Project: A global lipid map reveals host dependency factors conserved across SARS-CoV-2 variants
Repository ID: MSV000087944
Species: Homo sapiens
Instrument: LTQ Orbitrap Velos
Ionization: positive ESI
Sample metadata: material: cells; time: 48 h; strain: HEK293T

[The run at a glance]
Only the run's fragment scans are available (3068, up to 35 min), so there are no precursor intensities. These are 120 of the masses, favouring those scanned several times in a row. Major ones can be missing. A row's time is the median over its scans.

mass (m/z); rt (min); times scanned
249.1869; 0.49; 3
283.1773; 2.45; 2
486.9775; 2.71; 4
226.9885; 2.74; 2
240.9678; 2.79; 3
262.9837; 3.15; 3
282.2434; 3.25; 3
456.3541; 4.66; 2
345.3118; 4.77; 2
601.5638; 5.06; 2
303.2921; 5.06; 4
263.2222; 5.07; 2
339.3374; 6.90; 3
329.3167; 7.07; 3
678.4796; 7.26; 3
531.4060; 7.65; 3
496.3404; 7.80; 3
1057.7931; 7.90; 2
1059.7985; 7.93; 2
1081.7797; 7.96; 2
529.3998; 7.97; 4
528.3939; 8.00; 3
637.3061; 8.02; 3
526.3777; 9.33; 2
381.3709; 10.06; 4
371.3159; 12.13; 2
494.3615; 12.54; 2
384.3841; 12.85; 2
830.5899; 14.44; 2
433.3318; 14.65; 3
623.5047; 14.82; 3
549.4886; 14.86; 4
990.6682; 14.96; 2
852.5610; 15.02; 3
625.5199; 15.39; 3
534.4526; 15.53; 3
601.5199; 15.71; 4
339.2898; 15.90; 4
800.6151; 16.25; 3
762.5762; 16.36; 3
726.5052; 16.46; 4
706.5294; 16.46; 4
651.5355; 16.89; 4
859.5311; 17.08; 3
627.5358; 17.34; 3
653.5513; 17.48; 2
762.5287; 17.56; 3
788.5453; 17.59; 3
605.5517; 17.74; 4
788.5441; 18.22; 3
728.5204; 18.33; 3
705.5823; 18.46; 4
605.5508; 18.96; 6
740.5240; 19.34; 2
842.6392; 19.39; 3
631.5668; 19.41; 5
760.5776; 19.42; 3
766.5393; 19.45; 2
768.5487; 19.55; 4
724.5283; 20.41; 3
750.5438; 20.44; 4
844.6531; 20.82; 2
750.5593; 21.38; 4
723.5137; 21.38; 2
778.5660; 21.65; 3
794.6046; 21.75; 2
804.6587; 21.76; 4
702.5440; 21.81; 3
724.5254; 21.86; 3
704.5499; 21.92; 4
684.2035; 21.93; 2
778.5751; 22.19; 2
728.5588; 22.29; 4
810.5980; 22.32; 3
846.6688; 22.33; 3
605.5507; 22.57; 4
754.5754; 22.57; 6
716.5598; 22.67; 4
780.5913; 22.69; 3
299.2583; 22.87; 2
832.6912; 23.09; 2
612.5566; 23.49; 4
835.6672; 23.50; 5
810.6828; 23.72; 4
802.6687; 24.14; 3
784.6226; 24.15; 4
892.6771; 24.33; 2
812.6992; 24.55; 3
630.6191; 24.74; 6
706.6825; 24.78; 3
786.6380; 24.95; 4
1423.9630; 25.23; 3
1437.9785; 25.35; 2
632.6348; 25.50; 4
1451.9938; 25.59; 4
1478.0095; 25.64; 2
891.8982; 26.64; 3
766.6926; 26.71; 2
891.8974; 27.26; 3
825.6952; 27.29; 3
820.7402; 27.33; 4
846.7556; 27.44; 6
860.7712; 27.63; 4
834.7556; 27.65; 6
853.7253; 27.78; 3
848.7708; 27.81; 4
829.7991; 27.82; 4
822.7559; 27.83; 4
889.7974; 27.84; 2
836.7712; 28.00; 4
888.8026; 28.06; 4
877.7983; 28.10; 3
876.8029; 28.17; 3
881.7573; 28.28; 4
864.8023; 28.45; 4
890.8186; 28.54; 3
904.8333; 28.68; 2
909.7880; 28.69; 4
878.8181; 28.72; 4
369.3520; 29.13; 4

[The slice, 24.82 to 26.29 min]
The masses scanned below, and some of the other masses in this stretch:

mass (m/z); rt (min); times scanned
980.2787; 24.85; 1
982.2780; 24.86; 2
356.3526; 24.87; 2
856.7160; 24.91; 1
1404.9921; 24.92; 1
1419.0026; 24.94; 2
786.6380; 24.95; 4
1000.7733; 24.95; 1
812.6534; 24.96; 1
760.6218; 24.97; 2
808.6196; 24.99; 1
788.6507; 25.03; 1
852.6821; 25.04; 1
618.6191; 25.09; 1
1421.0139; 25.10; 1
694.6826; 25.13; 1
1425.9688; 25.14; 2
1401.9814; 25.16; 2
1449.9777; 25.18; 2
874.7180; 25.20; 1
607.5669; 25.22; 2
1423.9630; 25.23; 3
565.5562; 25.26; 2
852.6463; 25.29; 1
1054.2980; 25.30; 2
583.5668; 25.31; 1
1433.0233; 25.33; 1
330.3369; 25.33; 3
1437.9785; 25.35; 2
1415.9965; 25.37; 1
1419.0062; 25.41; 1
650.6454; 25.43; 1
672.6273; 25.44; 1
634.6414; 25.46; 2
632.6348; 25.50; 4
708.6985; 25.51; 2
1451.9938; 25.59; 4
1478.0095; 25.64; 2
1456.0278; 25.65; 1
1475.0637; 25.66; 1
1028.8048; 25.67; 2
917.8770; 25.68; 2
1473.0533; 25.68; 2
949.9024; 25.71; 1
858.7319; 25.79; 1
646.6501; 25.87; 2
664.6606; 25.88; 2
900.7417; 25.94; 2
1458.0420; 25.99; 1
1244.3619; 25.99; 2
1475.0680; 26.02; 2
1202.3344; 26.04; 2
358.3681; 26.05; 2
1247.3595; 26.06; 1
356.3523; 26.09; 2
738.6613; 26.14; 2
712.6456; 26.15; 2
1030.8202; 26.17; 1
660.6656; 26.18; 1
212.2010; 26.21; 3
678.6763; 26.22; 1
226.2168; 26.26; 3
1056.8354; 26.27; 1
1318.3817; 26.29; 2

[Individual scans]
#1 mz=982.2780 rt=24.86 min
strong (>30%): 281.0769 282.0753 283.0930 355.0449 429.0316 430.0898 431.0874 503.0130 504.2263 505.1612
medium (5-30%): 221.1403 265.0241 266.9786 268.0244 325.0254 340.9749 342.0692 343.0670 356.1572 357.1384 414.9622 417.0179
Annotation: Likely siloxane background ion. This scan alone may not settle the call. Estimated probability 0.93.

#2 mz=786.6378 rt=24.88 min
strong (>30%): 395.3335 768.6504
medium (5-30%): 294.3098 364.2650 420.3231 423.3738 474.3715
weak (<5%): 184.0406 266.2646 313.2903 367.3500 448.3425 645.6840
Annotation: Tentative composition C45H89NO7P+.

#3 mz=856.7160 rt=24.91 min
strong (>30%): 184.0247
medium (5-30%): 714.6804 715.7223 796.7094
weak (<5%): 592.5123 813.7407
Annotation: Tentative composition C50H99NO7P+. This scan alone may not settle the call.

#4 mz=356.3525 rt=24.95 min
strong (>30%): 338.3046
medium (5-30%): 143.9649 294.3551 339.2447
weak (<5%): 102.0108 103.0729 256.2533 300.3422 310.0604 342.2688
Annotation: Tentative composition C22H46NO2+. Some main peaks are unassigned, so the spectrum may be mixed.

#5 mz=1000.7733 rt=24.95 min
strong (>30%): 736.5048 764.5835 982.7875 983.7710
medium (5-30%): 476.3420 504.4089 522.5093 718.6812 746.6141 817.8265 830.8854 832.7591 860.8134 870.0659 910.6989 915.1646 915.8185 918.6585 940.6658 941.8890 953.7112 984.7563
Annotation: Tentative composition C60H107NO8P+. This scan alone may not settle the call.

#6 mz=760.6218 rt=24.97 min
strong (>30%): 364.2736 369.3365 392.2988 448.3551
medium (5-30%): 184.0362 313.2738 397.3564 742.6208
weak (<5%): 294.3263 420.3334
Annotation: Composition C43H87NO7P+; not identified further. Estimated probability 0.97.
Fragment ions: 184.0362 C4H11NO5P+; 313.2738 C19H37O3+; 369.3365 C23H45O3+; 448.3551 C24H51NO4P+

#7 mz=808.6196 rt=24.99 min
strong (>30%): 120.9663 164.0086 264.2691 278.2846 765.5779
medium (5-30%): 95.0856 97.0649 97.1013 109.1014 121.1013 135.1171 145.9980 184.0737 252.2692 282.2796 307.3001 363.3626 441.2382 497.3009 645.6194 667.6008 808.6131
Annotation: Tentative composition C47H87NO7P+. This scan alone may not settle the call. Estimated probability 0.75.
Fragment ions: 95.0856 C7H11+; 97.0649 C6H9O+; 97.1013 C7H13+; 109.1014 C8H13+; 121.1013 C9H13+; 135.1171 C10H15+; 184.0737 C5H15NO4P+; 252.2692 C17H34N+; 264.2691 C18H34N+; 278.2846 C19H36N+; 282.2796 C18H36NO+; 307.3001 C21H39O+; 363.3626 C25H47O+; 645.6194 C43H81O3+; 765.5779 C45H82O7P+; 808.6131 C47H87NO7P+ precursor

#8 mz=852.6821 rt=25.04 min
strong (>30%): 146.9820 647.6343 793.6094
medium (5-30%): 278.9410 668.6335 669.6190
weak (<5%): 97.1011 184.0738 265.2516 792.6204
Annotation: Ion C48H96NNaO7P+, likely [M+Na]+ of C48H96NO7P; structure open. Estimated probability 0.77.
Fragment ions: 146.9820 C2H5NaO4P+; 793.6094 C45H87NaO7P+

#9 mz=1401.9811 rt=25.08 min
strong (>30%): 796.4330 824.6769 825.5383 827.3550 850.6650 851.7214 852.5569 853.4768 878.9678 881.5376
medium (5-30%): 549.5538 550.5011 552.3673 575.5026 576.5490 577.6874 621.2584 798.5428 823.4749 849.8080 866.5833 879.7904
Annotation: Tentative composition C77H143O17P2+. Another ion of the same compound would help confirm this. Some main peaks are unassigned, so the spectrum may be mixed.

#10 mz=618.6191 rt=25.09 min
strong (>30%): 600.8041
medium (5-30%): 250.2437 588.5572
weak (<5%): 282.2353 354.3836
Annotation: Likely inorganic or metal-containing ion. This scan alone may not settle the call. Estimated probability 0.78.

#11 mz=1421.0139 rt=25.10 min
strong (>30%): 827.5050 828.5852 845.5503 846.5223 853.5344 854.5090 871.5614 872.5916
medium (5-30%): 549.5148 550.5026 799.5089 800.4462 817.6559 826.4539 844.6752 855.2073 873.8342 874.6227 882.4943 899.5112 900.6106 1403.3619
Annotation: Tentative composition C77H146NO17P2+. The selected precursor is its M+2 isotope peak.

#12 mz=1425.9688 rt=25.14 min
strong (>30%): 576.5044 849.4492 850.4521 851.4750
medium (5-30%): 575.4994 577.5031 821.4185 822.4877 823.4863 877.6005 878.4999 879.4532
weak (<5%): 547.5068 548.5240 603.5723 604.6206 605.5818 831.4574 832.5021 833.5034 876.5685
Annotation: Tentative composition C77H142NaO17P2+. The selected precursor is its M+2 isotope peak.

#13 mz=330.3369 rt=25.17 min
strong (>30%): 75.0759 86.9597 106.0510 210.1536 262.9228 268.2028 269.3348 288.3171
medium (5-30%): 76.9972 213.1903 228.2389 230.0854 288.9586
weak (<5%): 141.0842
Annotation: Tentative composition C20H44NO2+. Some main peaks are unassigned, so the spectrum may be mixed.

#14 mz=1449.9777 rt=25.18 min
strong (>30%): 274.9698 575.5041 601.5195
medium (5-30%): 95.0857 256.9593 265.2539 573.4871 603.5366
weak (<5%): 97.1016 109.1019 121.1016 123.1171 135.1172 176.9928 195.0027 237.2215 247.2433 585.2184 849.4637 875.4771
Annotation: Tentative composition C79H144NaO17P2+. Estimated probability 0.64.
Fragment ions: 95.0857 C7H11+; 256.9593 C3H8NaO8P2+; 265.2539 C18H33O+; 274.9698 C3H10NaO9P2+

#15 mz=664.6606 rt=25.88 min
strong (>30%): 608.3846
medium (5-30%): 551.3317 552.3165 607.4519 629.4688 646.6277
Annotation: Composition C43H86NO3+; not identified further. This scan alone may not settle the call. Some main peaks are unassigned, so the spectrum may be mixed.

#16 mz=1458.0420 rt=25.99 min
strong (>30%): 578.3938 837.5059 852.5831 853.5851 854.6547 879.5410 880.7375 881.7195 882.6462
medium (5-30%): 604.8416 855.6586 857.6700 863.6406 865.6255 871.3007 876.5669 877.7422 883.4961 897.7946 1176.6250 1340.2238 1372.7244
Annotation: Tentative composition C81H151O17P2+. Another ion of the same compound would help confirm this. Some main peaks are unassigned, so the spectrum may be mixed.

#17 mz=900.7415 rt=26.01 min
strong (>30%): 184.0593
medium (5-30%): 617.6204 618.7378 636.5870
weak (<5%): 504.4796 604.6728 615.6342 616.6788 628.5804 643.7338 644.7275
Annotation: Composition C52H103NO8P+; not identified further. This scan alone may not settle the call.

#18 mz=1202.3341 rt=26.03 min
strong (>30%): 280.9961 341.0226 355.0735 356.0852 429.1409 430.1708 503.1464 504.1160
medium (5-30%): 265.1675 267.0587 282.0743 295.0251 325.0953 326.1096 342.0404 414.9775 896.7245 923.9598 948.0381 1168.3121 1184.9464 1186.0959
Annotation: Likely siloxane background ion. This scan alone may not settle the call. Estimated probability 0.93.

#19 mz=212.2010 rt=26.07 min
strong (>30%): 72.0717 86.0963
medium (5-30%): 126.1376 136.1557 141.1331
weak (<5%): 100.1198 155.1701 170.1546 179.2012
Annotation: Tentative composition C13H26NO+. Some main peaks are unassigned, so the spectrum may be mixed.

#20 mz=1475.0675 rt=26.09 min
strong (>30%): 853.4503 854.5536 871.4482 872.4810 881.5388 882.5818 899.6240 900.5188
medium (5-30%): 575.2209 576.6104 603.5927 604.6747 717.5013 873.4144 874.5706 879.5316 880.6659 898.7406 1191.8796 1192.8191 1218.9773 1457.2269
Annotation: Tentative composition C81H154NO17P2+. This scan alone may not settle the call. Some main peaks are unassigned, so the spectrum may be mixed.

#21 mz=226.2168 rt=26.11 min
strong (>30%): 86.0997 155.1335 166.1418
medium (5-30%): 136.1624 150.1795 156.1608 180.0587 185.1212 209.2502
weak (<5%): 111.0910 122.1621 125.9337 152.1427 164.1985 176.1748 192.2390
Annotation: Tentative composition C14H28NO+. This scan alone may not settle the call. Some main peaks are unassigned, so the spectrum may be mixed.

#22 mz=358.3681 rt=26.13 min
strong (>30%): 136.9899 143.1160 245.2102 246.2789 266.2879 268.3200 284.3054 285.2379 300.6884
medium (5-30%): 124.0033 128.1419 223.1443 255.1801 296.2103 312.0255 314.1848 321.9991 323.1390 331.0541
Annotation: Tentative composition C22H48NO2+.

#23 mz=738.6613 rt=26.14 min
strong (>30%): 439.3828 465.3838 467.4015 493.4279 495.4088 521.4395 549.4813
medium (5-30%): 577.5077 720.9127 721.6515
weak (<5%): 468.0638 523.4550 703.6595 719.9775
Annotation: Composition C45H88NO6+; not identified further.

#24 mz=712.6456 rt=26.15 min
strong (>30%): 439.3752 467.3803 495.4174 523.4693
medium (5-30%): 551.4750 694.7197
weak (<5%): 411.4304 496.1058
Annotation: Composition C43H86NO6+; not identified further. Some main peaks are unassigned, so the spectrum may be mixed.

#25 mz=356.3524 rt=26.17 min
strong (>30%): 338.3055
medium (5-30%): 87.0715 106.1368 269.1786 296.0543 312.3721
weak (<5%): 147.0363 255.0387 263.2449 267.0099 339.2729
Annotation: Tentative composition C22H46NO2+. Some main peaks are unassigned, so the spectrum may be mixed.

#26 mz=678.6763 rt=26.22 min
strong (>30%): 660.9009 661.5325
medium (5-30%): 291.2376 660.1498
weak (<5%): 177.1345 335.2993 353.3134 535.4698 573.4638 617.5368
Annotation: Tentative composition C44H88NO3+. This scan alone may not settle the call. Some main peaks are unassigned, so the spectrum may be mixed.

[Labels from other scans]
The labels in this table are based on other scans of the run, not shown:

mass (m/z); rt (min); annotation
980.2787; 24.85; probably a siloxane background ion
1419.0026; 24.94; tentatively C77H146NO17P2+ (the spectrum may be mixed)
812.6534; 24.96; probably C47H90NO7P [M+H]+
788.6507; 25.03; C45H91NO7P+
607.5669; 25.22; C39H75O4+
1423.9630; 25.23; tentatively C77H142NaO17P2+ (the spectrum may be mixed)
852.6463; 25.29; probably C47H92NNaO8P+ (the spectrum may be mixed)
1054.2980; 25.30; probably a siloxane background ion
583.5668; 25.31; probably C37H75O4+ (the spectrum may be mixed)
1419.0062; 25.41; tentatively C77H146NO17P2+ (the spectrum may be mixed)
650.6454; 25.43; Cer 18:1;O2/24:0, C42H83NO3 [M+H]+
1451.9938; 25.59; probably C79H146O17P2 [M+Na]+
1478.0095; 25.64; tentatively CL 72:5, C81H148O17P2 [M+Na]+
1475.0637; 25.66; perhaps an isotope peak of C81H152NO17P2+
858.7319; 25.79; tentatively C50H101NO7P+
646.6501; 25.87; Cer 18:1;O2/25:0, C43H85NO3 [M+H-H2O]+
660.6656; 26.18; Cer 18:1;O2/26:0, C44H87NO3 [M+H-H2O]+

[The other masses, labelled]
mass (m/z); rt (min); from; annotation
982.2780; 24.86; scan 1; probably a siloxane background ion
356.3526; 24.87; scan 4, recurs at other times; tentatively C22H46NO2+ (the spectrum may be mixed) (perhaps background, or a peak's tail)
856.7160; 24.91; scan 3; tentatively C50H99NO7P+
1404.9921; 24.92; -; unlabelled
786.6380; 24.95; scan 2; tentatively C45H89NO7P+
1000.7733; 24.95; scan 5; tentatively C60H107NO8P+
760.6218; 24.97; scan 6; C43H87NO7P+
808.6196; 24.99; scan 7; tentatively C47H87NO7P+
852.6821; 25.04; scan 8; probably C48H96NO7P [M+Na]+
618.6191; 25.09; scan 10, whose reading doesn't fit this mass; unlabelled
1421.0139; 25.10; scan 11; perhaps an isotope peak of C77H146NO17P2+
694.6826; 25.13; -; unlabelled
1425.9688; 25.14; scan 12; perhaps an isotope peak of C77H142NaO17P2+
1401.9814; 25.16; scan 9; tentatively C77H143O17P2+ (the spectrum may be mixed)
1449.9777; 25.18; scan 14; tentatively C79H144NaO17P2+
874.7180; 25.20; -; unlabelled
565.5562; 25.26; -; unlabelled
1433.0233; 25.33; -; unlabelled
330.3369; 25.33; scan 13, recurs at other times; tentatively C20H44NO2+ (the spectrum may be mixed) (perhaps background, or a peak's tail)
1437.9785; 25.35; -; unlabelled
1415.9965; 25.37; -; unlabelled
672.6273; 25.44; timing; probably [M+Na]+ of the molecule that gives 650.6454 (Cer 18:1;O2/24:0)
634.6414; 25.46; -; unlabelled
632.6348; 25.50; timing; probably [M+H-H2O]+ of the molecule that gives 650.6454 (Cer 18:1;O2/24:0)
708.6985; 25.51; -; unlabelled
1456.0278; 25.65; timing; probably [M+H]+ of the molecule that gives 1478.0095 (tentatively CL 72:5)
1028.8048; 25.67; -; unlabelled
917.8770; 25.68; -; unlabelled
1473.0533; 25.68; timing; probably [M+NH4]+ of the molecule that gives 1478.0095 (tentatively CL 72:5)
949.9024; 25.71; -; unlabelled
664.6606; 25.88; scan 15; probably C43H86NO3+ (the spectrum may be mixed)
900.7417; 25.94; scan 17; probably C52H103NO8P+
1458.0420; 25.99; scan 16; tentatively C81H151O17P2+ (the spectrum may be mixed)
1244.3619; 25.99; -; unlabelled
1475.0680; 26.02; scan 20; tentatively C81H154NO17P2+ (the spectrum may be mixed)
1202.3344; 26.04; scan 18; probably a siloxane background ion
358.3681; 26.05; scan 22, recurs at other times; tentatively C22H48NO2+ (perhaps background, or a peak's tail)
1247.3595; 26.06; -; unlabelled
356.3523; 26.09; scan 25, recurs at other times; tentatively C22H46NO2+ (the spectrum may be mixed) (perhaps background, or a peak's tail)
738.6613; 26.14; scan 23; probably C45H88NO6+
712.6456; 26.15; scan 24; probably C43H86NO6+ (the spectrum may be mixed)
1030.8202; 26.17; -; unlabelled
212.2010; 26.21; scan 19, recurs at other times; tentatively C13H26NO+ (the spectrum may be mixed) (perhaps background, or a peak's tail)
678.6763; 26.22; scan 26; tentatively C44H88NO3+ (the spectrum may be mixed)
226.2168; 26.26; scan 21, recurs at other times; tentatively C14H28NO+ (the spectrum may be mixed) (perhaps background, or a peak's tail)
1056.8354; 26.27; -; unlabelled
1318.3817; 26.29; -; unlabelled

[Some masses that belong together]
- At 25.43 min, 3 masses probably come from one molecule, Cer 18:1;O2/24:0 (C42H83NO3): 650.6454 [M+H]+, 672.6273 [M+Na]+ and 632.6348 [M+H-H2O]+.
- At 25.64 min, 3 masses probably come from one molecule, tentatively CL 72:5 (C81H148O17P2): 1478.0095 [M+Na]+, 1456.0278 [M+H]+ and 1473.0533 [M+NH4]+.